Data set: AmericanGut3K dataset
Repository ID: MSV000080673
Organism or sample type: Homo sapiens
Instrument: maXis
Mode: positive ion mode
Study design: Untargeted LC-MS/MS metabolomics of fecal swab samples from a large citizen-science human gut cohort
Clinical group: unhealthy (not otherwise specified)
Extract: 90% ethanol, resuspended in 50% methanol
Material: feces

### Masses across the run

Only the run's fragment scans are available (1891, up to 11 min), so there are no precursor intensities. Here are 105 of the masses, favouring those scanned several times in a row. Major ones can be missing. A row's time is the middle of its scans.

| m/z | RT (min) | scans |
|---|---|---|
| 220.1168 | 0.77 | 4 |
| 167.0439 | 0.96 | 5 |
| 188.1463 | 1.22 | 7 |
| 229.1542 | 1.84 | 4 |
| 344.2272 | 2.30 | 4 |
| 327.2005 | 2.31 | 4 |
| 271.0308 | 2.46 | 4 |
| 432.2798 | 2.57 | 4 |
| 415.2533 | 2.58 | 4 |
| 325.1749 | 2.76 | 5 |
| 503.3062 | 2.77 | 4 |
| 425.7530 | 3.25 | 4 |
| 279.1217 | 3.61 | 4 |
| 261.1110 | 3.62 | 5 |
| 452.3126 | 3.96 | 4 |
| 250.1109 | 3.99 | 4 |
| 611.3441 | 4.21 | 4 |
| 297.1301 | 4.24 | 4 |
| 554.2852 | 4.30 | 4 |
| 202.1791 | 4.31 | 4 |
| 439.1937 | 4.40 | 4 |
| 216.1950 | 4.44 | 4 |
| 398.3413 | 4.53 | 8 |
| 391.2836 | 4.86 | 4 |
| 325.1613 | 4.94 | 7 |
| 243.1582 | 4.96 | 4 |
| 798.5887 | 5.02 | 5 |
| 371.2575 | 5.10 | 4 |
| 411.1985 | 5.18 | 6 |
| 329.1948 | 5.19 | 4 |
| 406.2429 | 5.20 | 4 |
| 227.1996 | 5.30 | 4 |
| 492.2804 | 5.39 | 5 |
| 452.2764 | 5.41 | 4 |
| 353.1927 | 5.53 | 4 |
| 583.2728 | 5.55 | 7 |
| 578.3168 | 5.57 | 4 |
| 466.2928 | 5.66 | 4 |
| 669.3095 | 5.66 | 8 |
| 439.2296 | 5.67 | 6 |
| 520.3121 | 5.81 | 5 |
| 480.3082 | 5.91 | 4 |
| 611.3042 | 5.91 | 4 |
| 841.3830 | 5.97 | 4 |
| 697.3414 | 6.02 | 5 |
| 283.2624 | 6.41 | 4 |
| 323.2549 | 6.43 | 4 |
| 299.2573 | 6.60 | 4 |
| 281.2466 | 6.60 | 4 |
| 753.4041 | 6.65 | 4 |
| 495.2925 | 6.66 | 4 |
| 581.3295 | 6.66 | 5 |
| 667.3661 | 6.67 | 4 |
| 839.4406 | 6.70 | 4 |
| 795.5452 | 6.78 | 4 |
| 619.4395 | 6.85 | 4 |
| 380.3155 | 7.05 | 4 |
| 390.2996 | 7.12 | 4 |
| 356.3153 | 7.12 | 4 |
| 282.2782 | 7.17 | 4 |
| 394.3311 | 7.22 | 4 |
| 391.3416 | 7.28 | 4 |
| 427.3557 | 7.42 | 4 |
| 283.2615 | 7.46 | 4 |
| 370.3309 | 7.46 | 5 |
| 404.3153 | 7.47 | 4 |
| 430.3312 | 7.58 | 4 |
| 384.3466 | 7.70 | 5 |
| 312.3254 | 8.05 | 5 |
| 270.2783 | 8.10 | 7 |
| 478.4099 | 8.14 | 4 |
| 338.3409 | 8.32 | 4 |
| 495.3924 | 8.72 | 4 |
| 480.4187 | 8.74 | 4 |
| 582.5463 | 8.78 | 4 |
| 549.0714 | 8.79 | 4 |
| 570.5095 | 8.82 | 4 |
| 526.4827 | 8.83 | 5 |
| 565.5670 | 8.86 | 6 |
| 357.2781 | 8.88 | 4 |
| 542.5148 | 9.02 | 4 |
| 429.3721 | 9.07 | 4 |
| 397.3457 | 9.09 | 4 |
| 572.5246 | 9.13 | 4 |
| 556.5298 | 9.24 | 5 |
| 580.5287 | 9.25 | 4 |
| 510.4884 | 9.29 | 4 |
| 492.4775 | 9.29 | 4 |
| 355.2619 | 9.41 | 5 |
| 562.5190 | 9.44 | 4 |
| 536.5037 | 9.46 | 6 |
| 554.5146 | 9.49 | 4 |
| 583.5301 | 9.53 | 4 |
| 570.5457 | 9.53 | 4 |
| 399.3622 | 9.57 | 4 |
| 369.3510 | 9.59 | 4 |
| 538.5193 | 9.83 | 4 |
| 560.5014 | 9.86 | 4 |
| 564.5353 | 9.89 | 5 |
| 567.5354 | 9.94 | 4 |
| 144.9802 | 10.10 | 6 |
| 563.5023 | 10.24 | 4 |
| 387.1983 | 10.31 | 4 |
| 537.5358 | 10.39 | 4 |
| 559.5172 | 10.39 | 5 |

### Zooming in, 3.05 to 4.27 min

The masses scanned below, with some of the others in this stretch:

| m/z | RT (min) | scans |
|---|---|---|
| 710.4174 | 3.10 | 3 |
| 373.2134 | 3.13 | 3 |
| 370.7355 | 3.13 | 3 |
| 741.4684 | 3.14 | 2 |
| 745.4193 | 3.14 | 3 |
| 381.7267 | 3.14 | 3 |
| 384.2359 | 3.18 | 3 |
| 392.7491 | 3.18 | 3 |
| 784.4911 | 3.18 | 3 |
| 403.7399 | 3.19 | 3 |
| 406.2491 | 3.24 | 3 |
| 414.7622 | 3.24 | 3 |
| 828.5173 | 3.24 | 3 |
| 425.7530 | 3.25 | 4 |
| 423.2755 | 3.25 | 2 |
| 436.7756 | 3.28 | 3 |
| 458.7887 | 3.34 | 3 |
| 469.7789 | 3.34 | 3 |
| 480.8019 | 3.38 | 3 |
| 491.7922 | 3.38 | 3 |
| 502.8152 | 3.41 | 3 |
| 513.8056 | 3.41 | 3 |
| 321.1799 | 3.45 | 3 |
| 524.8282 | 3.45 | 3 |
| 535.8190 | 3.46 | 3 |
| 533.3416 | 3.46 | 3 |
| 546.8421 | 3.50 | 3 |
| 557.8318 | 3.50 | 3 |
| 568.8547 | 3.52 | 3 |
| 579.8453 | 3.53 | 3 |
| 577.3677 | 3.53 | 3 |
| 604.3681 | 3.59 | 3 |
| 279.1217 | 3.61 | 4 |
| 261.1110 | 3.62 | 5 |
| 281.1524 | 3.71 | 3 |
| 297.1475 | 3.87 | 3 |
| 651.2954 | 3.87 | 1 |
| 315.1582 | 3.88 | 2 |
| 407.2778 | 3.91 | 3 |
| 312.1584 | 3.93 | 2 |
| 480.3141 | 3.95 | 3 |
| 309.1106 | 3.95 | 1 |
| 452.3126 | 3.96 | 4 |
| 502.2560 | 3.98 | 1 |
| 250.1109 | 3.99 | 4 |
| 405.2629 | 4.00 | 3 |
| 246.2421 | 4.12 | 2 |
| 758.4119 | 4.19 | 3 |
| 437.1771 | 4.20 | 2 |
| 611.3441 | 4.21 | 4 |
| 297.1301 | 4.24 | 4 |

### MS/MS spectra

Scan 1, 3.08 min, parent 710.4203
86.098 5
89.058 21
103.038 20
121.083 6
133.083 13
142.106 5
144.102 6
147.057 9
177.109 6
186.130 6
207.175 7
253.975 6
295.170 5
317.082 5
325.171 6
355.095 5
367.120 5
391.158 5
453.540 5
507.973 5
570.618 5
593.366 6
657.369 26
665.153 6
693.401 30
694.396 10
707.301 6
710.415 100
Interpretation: Small ions: 103.038 C4H7O3+.

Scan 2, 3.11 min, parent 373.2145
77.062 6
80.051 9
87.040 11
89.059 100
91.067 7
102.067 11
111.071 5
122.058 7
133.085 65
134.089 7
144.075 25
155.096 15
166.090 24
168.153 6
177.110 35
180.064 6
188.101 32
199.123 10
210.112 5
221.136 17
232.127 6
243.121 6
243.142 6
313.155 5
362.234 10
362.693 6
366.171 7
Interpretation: Reads as magnesium adduct ion (MgC11H33N4O8+). (p = 0.58)

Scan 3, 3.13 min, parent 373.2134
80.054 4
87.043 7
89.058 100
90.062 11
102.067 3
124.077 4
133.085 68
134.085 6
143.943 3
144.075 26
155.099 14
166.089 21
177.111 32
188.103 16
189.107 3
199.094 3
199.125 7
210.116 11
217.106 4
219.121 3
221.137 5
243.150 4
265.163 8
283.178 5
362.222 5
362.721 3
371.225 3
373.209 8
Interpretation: Reads as magnesium adduct ion (MgC11H33N4O8+). (p = 0.58)

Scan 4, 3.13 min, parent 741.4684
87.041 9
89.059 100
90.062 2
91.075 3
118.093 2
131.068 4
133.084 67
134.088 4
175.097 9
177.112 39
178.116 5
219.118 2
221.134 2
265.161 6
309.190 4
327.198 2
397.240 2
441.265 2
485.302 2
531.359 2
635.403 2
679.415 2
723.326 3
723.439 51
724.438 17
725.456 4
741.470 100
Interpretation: Neutral losses: NH3 to 724.438. Small ions: 89.059 C4H9O2+.

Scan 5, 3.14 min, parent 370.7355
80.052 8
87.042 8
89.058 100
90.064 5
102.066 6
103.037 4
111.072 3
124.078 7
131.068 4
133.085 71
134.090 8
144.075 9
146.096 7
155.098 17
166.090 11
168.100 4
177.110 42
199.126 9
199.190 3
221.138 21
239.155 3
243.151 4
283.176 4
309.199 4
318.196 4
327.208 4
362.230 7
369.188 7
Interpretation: Small ions: 146.096 C10H12N+, 133.085 C6H13O3+.

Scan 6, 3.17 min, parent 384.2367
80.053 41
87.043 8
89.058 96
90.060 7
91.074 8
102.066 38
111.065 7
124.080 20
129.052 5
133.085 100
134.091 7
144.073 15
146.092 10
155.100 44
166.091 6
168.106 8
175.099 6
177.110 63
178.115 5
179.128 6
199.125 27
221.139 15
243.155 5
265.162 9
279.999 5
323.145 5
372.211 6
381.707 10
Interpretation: Ion C20H34NO6+, likely [M+H]+ of C20H33NO6; structure open. A better scan would help confirm this. (p = 0.74).
Annotated peaks:
  87.043 C4H7O2+
  89.058 C4H9O2+
  91.074 C4H11O2+
  133.085 C6H13O3+
  177.110 C8H17O4+
  221.139 C13H19NO2+•
  265.162 C12H25O6+

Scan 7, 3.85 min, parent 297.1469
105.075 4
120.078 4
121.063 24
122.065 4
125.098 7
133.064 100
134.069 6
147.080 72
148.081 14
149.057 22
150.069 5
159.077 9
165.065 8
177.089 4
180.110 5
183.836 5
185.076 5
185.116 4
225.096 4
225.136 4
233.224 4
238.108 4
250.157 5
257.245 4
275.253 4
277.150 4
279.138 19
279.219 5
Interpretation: Best ion formula, uncertain: C19H21O3+. A better scan would help confirm this. (p = 0.90).
Annotated peaks:
  121.063 C8H9O+
  133.064 C9H9O+
  147.080 C10H11O+
  177.089 C11H13O2+

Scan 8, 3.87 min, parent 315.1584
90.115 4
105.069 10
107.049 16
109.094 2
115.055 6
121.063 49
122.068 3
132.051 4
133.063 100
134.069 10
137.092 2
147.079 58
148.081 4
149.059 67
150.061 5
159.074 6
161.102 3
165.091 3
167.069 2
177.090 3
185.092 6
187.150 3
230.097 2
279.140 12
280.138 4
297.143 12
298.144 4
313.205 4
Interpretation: Small ions: 105.069 C8H9+.

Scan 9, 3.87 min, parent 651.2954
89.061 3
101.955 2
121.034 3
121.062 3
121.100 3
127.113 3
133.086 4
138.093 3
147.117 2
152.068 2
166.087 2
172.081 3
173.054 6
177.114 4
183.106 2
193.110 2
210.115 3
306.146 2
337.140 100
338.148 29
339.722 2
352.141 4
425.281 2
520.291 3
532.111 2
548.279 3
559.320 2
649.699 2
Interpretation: Ion C38H44NaO8+, likely [2M+Na]+ of C19H22O4; structure open. This ion alone may not settle the call. (p = 0.84)

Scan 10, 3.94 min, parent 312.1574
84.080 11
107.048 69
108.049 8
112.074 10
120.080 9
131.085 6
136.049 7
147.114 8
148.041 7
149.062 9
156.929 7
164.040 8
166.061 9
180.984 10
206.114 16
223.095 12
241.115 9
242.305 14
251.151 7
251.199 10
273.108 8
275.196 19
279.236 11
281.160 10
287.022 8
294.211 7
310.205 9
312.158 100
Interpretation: Best ion formula, uncertain: C19H22NO3+. A better scan would help confirm this.

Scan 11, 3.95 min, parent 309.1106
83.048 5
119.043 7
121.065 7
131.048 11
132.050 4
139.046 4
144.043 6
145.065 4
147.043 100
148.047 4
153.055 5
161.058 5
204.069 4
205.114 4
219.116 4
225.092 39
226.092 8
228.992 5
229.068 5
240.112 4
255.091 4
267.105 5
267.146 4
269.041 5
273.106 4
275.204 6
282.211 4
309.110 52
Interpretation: [M+H]+ of C19H16O4; a weak lead is Bisdemethoxycurcumin, O=C(C=Cc1ccc(O)cc1)CC(=O)C=Cc1ccc(O)cc1 or something close to it. A better scan would help confirm this. (p = 0.51).
Annotated peaks:
  83.048 C5H7O+
  121.065 C8H9O+
  131.048 C9H7O+
  147.043 C9H7O2+
  161.058 C10H9O2+
  309.110 C19H17O4+ (precursor)
Possible structures for C19H16O4 [M+H]+ (probability):
  Bisdemethoxycurcumin, O=C(C=Cc1ccc(O)cc1)CC(=O)C=Cc1ccc(O)cc1: 0.31
  5-hydroxy-1,7-bis(4-hydroxyphenyl)hepta-1,4,6-trien-3-one, O=C(C=Cc1ccc(O)cc1)C=C(O)C=Cc1ccc(O)cc1: 0.14
  5-hydroxy-1,7-bis(2-hydroxyphenyl)hepta-1,4,6-trien-3-one, O=C(C=Cc1ccccc1O)C=C(O)C=Cc1ccccc1O: 0.05
  5-hydroxy-1,7-bis(3-hydroxyphenyl)hepta-1,4,6-trien-3-one, O=C(C=Cc1cccc(O)c1)C=C(O)C=Cc1cccc(O)c1: 0.04
  something else: 0.46

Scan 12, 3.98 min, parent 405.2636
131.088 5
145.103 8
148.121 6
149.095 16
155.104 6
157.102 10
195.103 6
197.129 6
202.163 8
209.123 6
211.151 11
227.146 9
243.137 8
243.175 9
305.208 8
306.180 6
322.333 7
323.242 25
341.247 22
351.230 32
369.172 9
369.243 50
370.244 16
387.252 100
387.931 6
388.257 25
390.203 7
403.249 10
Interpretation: Ion C24H37O5+, likely [M+H]+ of C24H36O5; structure open.

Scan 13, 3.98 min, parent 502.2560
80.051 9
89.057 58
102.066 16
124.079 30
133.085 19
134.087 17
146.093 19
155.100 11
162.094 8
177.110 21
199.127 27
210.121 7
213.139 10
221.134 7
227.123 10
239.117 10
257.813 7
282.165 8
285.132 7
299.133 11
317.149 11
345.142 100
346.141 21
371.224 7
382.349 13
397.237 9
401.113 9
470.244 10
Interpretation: Small ions: 133.085 C6H13O3+.

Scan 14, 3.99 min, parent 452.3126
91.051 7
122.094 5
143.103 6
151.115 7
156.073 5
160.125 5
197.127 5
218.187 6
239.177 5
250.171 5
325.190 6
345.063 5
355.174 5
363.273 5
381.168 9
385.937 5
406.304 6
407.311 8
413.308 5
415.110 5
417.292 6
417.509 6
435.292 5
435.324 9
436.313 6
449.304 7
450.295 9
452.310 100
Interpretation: Best ion formula, uncertain: C27H43NNaO3+. This ion alone may not settle the call.

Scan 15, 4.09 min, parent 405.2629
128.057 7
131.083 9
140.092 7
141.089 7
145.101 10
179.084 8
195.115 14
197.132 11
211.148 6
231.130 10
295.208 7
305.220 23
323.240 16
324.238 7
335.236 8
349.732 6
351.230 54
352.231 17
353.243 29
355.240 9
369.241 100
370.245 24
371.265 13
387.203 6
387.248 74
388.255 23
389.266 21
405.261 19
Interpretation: Composition C24H37O5+; not identified further.

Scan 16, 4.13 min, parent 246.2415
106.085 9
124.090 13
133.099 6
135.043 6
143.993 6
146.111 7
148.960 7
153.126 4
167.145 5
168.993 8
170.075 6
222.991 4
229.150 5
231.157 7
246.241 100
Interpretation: Composition C14H32NO2+; not identified further. A better scan would help confirm this.

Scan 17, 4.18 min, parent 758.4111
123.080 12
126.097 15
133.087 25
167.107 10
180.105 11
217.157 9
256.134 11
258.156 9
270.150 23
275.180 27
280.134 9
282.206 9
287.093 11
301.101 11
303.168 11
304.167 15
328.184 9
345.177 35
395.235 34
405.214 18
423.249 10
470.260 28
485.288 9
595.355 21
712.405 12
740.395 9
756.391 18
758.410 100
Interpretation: Neutral losses: H2O to 740.395. Small ions: 123.080 C8H11O+.

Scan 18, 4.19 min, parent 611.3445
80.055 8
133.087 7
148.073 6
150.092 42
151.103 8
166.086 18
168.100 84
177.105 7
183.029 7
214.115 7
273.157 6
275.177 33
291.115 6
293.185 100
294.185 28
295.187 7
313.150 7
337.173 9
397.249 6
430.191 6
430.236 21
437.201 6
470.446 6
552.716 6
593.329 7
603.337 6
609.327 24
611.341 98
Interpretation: Ion C33H47N4O7+, likely [M+H]+ of C33H46N4O7; structure open. (p = 0.79). Class: Tetrapyrroles and derivatives. A better scan would help confirm this.
Annotated peaks:
  168.100 C9H14NO2+
  273.157 C16H21N2O2+
  275.177 C21H23+
  293.185 C16H25N2O3+
  337.173 C17H25N2O5+
  397.249 C29H33O+
  430.236 C28H32NO3+
  437.201 C20H29N4O7+
  593.329 C33H45N4O6+ (H2O lost)
  611.341 C33H47N4O7+ (precursor)

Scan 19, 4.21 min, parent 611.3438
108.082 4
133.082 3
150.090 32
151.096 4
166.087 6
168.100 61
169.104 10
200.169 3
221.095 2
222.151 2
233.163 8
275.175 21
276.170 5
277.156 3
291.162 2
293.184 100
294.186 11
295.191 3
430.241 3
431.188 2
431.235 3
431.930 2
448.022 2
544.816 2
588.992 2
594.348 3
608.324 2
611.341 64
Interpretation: Ion C33H47N4O7+, likely [M+H]+ of C33H46N4O7; structure open. (p = 0.79). Class: Tetrapyrroles and derivatives. A better scan would help confirm this.
Annotated peaks:
  150.090 C9H12NO+
  168.100 C9H14NO2+
  233.163 C14H21N2O+
  276.170 C15H22N3O2+
  293.184 C16H25N2O3+
  611.341 C33H47N4O7+ (precursor)

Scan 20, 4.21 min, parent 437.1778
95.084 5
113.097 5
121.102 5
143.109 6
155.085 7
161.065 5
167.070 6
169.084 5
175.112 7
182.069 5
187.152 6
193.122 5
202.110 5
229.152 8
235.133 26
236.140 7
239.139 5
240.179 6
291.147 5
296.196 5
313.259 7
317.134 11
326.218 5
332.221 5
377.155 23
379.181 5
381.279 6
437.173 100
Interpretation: Best ion formula, uncertain: C20H30NaO9+. A better scan would help confirm this.

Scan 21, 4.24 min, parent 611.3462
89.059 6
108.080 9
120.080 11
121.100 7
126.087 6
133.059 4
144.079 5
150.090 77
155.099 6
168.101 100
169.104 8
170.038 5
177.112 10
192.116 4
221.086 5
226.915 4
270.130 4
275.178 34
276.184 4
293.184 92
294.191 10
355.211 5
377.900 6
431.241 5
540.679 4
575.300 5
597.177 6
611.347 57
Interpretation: Small ions: 150.090 C9H12NO+, 121.100 C9H13+, 120.080 C8H10N+, 108.080 C7H10N+, 89.059 C4H9O2+.

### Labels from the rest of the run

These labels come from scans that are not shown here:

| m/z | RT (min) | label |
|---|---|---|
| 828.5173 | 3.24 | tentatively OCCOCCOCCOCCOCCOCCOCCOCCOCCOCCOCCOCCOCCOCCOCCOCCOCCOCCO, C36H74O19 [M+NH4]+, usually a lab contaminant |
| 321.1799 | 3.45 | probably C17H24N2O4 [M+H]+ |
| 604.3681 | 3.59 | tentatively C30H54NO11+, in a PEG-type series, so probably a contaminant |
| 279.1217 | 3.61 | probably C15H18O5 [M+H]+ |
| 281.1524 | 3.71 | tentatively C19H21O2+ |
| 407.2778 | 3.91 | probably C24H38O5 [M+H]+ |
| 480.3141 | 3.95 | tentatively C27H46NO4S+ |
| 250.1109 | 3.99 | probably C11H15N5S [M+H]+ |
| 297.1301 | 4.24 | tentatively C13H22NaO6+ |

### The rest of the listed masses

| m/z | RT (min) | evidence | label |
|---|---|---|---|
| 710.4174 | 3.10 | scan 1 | no label |
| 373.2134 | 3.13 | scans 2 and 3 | probably a magnesium adduct ion |
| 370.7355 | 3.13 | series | probably a PEG-type polymer or detergent, in a series 44.026 Da apart in neutral mass |
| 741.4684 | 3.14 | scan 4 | no label |
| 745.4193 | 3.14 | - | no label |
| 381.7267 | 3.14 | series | probably a PEG-type polymer or detergent, in a series 44.026 Da apart in neutral mass |
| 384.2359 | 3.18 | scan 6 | probably C20H33NO6 [M+H]+ |
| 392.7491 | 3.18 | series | probably a PEG-type polymer or detergent, in a series 44.026 Da apart in neutral mass |
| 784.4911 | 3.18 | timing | probably [2M+NH4]+ of the molecule that gives 384.2359 (C20H33NO6) |
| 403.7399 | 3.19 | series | probably a PEG-type polymer or detergent, in a series 44.026 Da apart in neutral mass |
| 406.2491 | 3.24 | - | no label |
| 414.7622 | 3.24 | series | probably a PEG-type polymer or detergent, in a series 44.026 Da apart in neutral mass |
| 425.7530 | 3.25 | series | probably a PEG-type polymer or detergent, in a series 44.026 Da apart in neutral mass |
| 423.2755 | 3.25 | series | probably a PEG-type polymer or detergent, in a series 44.026 Da apart in neutral mass |
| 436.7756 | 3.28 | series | probably a PEG-type polymer or detergent, in a series 44.026 Da apart in neutral mass |
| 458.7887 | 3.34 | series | probably a PEG-type polymer or detergent, in a series 44.026 Da apart in neutral mass |
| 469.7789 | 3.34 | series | probably a PEG-type polymer or detergent, in a series 44.026 Da apart in neutral mass |
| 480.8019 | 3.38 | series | probably a PEG-type polymer or detergent, in a series 44.026 Da apart in neutral mass |
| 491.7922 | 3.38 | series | probably a PEG-type polymer or detergent, in a series 44.026 Da apart in neutral mass |
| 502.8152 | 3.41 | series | probably a PEG-type polymer or detergent, in a series 44.026 Da apart in neutral mass |
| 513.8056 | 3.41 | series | probably a PEG-type polymer or detergent, in a series 44.026 Da apart in neutral mass |
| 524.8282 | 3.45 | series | probably a PEG-type polymer or detergent, in a series 44.026 Da apart in neutral mass |
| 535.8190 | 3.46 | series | probably a PEG-type polymer or detergent, in a series 44.026 Da apart in neutral mass |
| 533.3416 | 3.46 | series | probably a PEG-type polymer or detergent, in a series 44.026 Da apart in neutral mass |
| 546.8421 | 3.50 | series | probably a PEG-type polymer or detergent, in a series 44.026 Da apart in neutral mass |
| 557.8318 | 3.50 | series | probably a PEG-type polymer or detergent, in a series 44.026 Da apart in neutral mass |
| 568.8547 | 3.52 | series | probably a PEG-type polymer or detergent, in a series 44.026 Da apart in neutral mass |
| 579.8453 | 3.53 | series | probably a PEG-type polymer or detergent, in a series 44.026 Da apart in neutral mass |
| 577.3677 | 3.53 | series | probably a PEG-type polymer or detergent, in a series 44.026 Da apart in neutral mass |
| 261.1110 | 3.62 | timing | probably [M+H-H2O]+ of the molecule that gives 279.1217 (C15H18O5) |
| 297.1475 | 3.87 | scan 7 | tentatively C19H21O3+ |
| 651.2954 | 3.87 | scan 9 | probably C19H22O4 [2M+Na]+ |
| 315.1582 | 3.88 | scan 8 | no label |
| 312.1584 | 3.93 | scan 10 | tentatively C19H22NO3+ |
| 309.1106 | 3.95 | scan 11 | tentatively Bisdemethoxycurcumin or an isomer, C19H16O4 [M+H]+ |
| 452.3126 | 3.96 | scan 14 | tentatively C27H43NNaO3+ |
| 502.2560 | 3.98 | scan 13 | no label |
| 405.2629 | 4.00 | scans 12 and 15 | probably C24H36O5 [M+H]+ |
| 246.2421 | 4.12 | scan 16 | probably C14H32NO2+ |
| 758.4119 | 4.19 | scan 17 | no label |
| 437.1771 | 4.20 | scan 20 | tentatively C20H30NaO9+ |
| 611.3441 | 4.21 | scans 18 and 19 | probably C33H46N4O7 [M+H]+ |

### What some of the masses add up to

- At 3.18 min, 2 masses probably come from one molecule, C20H33NO6: 384.2359 [M+H]+ and 784.4911 [2M+NH4]+.
- At 3.61 min, 2 masses probably come from one molecule, C15H18O5: 279.1217 [M+H]+ and 261.1110 [M+H-H2O]+.